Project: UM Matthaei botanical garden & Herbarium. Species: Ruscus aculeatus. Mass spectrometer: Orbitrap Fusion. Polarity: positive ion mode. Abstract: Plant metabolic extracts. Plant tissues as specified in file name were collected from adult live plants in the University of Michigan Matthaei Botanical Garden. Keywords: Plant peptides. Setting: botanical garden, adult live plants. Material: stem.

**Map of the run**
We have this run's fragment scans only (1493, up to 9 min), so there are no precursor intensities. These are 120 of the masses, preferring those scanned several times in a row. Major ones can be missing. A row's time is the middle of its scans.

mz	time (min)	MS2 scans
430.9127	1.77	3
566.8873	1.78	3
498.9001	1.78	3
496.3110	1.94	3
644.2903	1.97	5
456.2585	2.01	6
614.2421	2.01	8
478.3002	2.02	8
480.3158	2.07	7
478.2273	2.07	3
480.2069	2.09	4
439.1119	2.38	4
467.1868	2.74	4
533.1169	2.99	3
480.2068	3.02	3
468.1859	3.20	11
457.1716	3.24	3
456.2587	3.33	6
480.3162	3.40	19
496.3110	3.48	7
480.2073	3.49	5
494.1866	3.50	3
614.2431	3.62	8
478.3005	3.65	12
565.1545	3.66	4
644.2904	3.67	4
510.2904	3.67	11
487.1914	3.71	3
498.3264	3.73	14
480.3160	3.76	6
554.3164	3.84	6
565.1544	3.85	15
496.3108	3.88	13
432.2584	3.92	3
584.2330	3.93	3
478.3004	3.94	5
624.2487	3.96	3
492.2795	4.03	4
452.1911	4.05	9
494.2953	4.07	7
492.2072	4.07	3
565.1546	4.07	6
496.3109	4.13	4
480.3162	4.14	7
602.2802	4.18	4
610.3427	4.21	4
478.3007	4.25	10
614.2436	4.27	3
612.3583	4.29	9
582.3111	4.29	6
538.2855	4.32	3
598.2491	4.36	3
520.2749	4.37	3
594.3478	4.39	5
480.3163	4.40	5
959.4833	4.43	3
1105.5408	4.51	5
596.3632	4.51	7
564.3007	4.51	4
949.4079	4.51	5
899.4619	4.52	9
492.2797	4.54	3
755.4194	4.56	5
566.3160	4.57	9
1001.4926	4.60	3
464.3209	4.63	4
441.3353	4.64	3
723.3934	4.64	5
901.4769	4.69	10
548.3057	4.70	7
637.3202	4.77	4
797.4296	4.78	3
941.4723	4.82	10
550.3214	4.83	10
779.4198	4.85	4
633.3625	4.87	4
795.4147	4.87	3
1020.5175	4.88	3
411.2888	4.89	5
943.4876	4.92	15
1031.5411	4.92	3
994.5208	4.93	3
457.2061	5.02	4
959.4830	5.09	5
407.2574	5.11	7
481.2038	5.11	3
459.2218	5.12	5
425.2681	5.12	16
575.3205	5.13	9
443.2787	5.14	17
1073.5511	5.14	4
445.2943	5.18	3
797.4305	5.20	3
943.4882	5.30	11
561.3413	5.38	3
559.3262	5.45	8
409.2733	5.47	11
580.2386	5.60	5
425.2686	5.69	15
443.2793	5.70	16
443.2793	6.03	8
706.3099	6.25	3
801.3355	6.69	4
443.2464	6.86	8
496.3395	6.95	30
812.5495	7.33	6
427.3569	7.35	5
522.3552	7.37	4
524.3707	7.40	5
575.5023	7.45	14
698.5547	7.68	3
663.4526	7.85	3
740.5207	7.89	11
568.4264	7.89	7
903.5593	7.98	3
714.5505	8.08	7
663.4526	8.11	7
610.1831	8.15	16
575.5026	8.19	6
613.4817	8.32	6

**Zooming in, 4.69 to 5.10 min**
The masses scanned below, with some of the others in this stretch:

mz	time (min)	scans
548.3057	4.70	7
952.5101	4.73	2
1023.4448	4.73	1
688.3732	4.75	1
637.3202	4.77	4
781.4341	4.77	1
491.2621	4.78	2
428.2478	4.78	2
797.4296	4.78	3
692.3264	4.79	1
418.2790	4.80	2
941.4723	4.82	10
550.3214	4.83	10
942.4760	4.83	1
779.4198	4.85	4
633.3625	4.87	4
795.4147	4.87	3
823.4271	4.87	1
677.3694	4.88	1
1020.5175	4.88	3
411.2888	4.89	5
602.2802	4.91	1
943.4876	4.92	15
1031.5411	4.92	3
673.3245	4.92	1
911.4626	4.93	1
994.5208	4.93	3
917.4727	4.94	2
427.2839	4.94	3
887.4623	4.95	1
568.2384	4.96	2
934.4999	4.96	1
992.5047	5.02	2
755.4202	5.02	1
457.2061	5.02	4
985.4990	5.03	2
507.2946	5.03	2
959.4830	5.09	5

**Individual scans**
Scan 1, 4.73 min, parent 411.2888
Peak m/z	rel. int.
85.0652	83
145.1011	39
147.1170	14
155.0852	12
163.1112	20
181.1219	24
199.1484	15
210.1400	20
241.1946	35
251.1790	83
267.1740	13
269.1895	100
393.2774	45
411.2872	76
Assigned product ions: 393.2774 C27H37O2+, 269.1895 C19H25O+, 251.1790 C19H23+, 241.1946 C18H25+, 145.1011 C11H13+, 85.0652 C5H9O+. Composition C27H39O3+; not identified further. (p = 1.00) Class: Steroids and steroid derivatives. Possibly formed in the source.

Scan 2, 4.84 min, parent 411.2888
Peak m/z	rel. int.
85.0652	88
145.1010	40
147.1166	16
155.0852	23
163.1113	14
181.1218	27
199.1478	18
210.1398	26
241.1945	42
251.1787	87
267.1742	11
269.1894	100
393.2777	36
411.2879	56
Peaks explained: 393.2777 C27H37O2+, 269.1894 C19H25O+, 251.1787 C19H23+, 241.1945 C18H25+, 145.1010 C11H13+, 85.0652 C5H9O+. Composition C27H39O3+; not identified further. Possibly formed in the source. (p = 0.99)

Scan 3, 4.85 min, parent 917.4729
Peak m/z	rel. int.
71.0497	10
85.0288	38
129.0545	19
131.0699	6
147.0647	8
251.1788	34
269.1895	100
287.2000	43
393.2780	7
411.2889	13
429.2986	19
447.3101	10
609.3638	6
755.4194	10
Peaks explained: 287.2000 C19H27O2+, 269.1895 C19H25O+. Likely formula C45H72O19 ([M+H]+, ion C45H73O19+). (p = 0.91) Class: Steroids and steroid derivatives.

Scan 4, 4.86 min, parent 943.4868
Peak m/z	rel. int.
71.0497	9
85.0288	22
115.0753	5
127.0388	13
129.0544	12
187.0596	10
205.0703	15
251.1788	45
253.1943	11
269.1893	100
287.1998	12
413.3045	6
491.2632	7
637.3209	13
Likely formula C47H74O19 ([M+H]+, ion C47H75O19+). (p = 0.97) Class: Steroids and steroid derivatives.

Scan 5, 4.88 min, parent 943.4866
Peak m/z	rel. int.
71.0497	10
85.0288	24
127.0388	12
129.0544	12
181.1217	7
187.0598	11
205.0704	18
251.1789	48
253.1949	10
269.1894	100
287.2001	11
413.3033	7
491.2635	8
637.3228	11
Likely formula C47H74O19 ([M+H]+, ion C47H75O19+). (p = 0.97) Class: Steroids and steroid derivatives.

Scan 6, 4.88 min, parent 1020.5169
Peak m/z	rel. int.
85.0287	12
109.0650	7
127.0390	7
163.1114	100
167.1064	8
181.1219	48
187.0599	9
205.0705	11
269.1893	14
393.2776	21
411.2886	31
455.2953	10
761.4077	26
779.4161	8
Small ions: 163.1114 C11H15O+, 109.0650 C7H9O+, 85.0287 C4H5O2+.

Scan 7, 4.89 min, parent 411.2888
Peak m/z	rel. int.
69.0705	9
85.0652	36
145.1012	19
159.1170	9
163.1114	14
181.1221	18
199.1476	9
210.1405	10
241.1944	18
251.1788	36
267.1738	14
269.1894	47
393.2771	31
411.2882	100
Assigned product ions: 269.1894 C19H25O+, 251.1788 C19H23+, 85.0652 C5H9O+. Composition C27H39O3+; not identified further. (p = 1.00) Class: Steroids and steroid derivatives. Possibly formed in the source.

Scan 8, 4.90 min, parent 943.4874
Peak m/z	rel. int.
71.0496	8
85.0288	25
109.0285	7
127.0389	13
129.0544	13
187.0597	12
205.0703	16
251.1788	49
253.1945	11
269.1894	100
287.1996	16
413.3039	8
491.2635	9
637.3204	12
Likely formula C47H74O19 ([M+H]+, ion C47H75O19+). (p = 0.97) Class: Steroids and steroid derivatives.

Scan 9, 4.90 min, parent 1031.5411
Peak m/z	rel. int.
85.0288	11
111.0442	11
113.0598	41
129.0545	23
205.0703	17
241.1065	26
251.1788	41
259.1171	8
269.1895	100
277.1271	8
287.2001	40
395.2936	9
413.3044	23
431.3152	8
Fragments: 287.2001 C19H27O2+, 269.1895 C19H25O+, 251.1788 C19H23+, 113.0598 C6H9O2+. Composition C51H83O21+; not identified further. (p = 0.97) Class: Steroids and steroid derivatives.

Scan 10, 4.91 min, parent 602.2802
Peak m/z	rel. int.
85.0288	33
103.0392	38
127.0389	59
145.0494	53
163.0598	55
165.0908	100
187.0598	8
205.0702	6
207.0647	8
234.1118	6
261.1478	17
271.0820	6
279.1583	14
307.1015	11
Fragments: 165.0908 C10H13O2+, 163.0598 C6H11O5+, 145.0494 C6H9O4+. Likely formula C28H40O13 ([M+NH4]+, ion C28H44NO13+). (p = 0.75)

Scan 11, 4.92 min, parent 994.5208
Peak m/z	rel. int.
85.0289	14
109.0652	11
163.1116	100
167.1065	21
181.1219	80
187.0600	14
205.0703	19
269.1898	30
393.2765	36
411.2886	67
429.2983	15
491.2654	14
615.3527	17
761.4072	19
Assigned product ions: 411.2886 C27H39O3+, 269.1898 C19H25O+, 181.1219 C11H17O2+, 163.1116 C11H15O+. Likely formula C47H76O21 ([M+NH4]+, ion C47H80NO21+). (p = 0.94) Class: Steroids and steroid derivatives.

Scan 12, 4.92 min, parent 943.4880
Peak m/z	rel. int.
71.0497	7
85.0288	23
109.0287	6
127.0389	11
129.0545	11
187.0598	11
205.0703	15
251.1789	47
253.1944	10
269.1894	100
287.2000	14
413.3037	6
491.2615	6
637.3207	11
Assigned ions: 269.1894 C19H25O+, 251.1789 C19H23+. Likely formula C47H74O19 ([M+H]+, ion C47H75O19+). (p = 0.97) Class: Steroids and steroid derivatives.

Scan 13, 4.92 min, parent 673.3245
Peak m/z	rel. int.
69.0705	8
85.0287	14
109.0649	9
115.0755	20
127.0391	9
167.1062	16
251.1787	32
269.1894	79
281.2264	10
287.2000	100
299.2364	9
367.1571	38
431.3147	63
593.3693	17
Precursor loses SO3 to 593.3693. Fragment formulas: 431.3147 C27H43O4+, 367.1571 C19H27O5S+, 287.2000 C19H27O2+, 269.1894 C19H25O+. Likely formula C33H52O12S ([M+H]+, ion C33H53O12S+). (p = 0.84)

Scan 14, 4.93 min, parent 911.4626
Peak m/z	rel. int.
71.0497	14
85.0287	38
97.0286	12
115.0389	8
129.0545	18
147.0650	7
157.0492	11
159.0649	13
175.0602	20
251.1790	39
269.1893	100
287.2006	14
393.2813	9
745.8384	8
Likely formula C46H70O18 ([M+H]+, ion C46H71O18+). (p = 0.72) Class: Steroids and steroid derivatives.

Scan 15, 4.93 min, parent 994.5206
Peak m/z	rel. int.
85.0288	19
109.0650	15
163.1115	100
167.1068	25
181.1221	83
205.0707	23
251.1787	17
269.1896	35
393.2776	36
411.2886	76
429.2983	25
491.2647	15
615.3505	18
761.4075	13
Likely formula C47H76O21 ([M+NH4]+, ion C47H80NO21+). (p = 0.93) Class: Steroids and steroid derivatives.

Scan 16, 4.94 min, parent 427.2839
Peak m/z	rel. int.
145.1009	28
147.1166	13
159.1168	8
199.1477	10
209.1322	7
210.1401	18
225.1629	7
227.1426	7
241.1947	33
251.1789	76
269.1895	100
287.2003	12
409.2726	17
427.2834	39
Composition C27H39O4+; not identified further. (p = 0.99)

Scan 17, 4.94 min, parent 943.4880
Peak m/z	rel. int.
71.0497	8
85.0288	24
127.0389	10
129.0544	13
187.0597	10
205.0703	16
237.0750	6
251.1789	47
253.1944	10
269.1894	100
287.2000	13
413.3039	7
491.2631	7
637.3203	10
Likely formula C47H74O19 ([M+H]+, ion C47H75O19+). (p = 0.97) Class: Steroids and steroid derivatives.

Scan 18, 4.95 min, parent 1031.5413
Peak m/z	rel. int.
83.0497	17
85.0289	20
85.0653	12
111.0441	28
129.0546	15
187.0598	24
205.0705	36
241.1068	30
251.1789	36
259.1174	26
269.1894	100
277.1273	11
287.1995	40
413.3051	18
Assigned ions: 287.1995 C19H27O2+, 269.1894 C19H25O+. Composition C51H83O21+; not identified further. (p = 0.97) Class: Steroids and steroid derivatives.

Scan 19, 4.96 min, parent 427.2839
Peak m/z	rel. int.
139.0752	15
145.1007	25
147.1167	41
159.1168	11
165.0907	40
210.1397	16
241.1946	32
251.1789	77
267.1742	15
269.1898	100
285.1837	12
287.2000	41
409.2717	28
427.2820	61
Peaks explained: 287.2000 C19H27O2+, 269.1898 C19H25O+, 251.1789 C19H23+, 147.1167 C11H15+. Composition C27H39O4+; not identified further. (p = 0.99)

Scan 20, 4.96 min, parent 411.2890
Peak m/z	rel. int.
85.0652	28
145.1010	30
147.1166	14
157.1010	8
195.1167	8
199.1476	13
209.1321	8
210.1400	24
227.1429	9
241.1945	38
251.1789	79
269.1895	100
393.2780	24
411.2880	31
Fragment formulas: 269.1895 C19H25O+, 251.1789 C19H23+, 241.1945 C18H25+. Composition C27H39O3+; not identified further. (p = 0.99)

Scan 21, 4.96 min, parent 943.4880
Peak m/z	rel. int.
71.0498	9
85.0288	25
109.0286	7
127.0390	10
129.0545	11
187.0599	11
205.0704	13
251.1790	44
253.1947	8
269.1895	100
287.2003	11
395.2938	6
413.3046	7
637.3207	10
Peaks explained: 269.1895 C19H25O+, 251.1790 C19H23+, 205.0704 C8H13O6+, 85.0288 C4H5O2+. Likely formula C47H74O19 ([M+H]+, ion C47H75O19+). (p = 0.97) Class: Steroids and steroid derivatives.

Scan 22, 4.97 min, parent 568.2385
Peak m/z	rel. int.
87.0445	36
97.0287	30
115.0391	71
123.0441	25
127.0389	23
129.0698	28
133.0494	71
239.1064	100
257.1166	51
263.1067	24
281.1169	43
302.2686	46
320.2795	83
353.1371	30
Likely formula C27H34O12 ([M+NH4]+, ion C27H38NO12+). (p = 0.99)

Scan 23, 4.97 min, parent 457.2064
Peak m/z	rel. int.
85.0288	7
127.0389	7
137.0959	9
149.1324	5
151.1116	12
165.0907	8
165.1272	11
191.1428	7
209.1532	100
Composition C22H33O10+; not identified further. (p = 0.99) Class: Fatty Acyls.

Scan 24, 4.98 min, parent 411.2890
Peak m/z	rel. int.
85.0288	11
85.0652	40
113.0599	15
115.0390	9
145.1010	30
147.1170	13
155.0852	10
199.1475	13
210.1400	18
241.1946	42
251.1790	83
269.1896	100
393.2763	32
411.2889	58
Composition C27H39O3+; not identified further. (p = 1.00) Class: Steroids and steroid derivatives.

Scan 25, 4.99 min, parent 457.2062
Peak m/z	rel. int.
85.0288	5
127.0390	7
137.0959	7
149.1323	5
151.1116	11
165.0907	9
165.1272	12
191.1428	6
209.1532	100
Composition C22H33O10+; not identified further. (p = 0.99) Class: Fatty Acyls.

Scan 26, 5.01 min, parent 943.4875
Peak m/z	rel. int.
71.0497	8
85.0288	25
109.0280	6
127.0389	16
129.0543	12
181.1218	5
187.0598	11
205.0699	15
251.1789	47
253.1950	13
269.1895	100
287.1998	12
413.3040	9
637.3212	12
Assigned ions: 269.1895 C19H25O+, 251.1789 C19H23+. Likely formula C47H74O19 ([M+H]+, ion C47H75O19+). (p = 0.97) Class: Steroids and steroid derivatives.

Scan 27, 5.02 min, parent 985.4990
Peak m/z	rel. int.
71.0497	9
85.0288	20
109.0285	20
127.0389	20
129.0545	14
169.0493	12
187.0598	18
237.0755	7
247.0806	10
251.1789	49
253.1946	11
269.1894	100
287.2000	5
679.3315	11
Likely formula C49H76O20 ([M+H]+, ion C49H77O20+). (p = 0.85) Class: Steroids and steroid derivatives.

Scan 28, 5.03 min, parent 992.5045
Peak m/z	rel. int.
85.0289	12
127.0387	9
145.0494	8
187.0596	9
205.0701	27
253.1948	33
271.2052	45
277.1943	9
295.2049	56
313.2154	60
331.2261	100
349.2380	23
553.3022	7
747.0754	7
Likely formula C47H74O21 ([M+NH4]+, ion C47H78NO21+). (p = 0.98) Class: Steroids and steroid derivatives.

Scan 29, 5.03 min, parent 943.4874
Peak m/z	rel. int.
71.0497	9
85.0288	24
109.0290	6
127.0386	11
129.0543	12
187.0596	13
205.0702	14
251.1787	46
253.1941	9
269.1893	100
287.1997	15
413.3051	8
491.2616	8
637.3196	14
Fragment formulas: 287.1997 C19H27O2+, 269.1893 C19H25O+, 251.1787 C19H23+, 85.0288 C4H5O2+. Likely formula C47H74O19 ([M+H]+, ion C47H75O19+). (p = 0.97) Class: Steroids and steroid derivatives.

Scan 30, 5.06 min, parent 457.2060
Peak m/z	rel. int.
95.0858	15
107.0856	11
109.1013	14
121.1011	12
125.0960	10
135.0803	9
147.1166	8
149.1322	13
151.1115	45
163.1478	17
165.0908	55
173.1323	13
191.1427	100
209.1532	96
Fragment formulas: 209.1532 C13H21O2+, 191.1427 C13H19O+. Likely formula C22H32O10 ([M+H]+, ion C22H33O10+). (p = 0.93).
Candidates for C22H32O10 [M+H]+, with the chance of each: CC1=CC(=O)CC(C)(C)C1C=CC(C)OC1OC(COC(=O)CC(=O)O)C(O)C(O)C1O (in silico), p=14%; none of these, p=86%

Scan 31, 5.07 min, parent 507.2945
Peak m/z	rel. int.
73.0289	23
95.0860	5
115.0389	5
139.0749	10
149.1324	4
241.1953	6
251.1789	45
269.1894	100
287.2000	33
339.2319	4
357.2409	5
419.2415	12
Assigned ions: 419.2415 C24H35O6+, 287.2000 C19H27O2+, 269.1894 C19H25O+, 251.1789 C19H23+, 139.0749 C8H11O2+, 73.0289 C3H5O2+. Likely formula C28H42O8 ([M+H]+, ion C28H43O8+). (p = 0.82) Class: Steroids and steroid derivatives.

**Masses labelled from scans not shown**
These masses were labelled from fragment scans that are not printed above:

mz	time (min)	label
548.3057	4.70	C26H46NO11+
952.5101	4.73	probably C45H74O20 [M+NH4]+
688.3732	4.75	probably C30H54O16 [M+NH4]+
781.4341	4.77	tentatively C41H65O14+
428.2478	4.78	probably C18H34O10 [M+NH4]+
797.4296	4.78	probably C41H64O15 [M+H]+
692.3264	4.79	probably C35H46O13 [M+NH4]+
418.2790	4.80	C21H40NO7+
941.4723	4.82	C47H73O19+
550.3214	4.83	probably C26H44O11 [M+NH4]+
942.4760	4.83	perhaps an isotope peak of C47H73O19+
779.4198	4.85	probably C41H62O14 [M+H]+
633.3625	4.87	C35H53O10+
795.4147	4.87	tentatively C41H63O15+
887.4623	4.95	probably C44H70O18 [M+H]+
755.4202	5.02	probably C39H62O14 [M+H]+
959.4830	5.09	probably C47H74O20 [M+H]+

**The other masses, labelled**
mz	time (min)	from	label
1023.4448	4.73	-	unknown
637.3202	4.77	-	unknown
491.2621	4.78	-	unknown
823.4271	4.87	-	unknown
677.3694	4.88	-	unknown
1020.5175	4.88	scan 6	unknown
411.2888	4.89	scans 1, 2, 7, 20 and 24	C27H39O3+
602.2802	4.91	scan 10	probably C28H40O13 [M+NH4]+
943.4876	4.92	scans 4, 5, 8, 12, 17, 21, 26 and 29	probably C47H74O19 [M+H]+
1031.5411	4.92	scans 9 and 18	C51H83O21+
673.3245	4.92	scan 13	probably C33H52O12S [M+H]+
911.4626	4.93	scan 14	probably C46H70O18 [M+H]+
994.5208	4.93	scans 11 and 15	probably C47H76O21 [M+NH4]+
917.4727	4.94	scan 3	probably C45H72O19 [M+H]+
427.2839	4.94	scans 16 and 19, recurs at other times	C27H39O4+ (perhaps background, or a peak's tail)
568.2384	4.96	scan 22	probably C27H34O12 [M+NH4]+
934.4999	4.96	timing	probably [M+NH4]+ of the molecule that gives 917.4727 (C45H72O19)
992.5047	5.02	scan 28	probably C47H74O21 [M+NH4]+
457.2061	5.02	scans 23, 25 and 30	probably C22H32O10 [M+H]+
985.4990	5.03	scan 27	probably C49H76O20 [M+H]+
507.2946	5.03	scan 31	probably C28H42O8 [M+H]+

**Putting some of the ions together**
- At 4.94 min, 2 masses probably come from one molecule, C45H72O19: 917.4727 [M+H]+ and 934.4999 [M+NH4]+.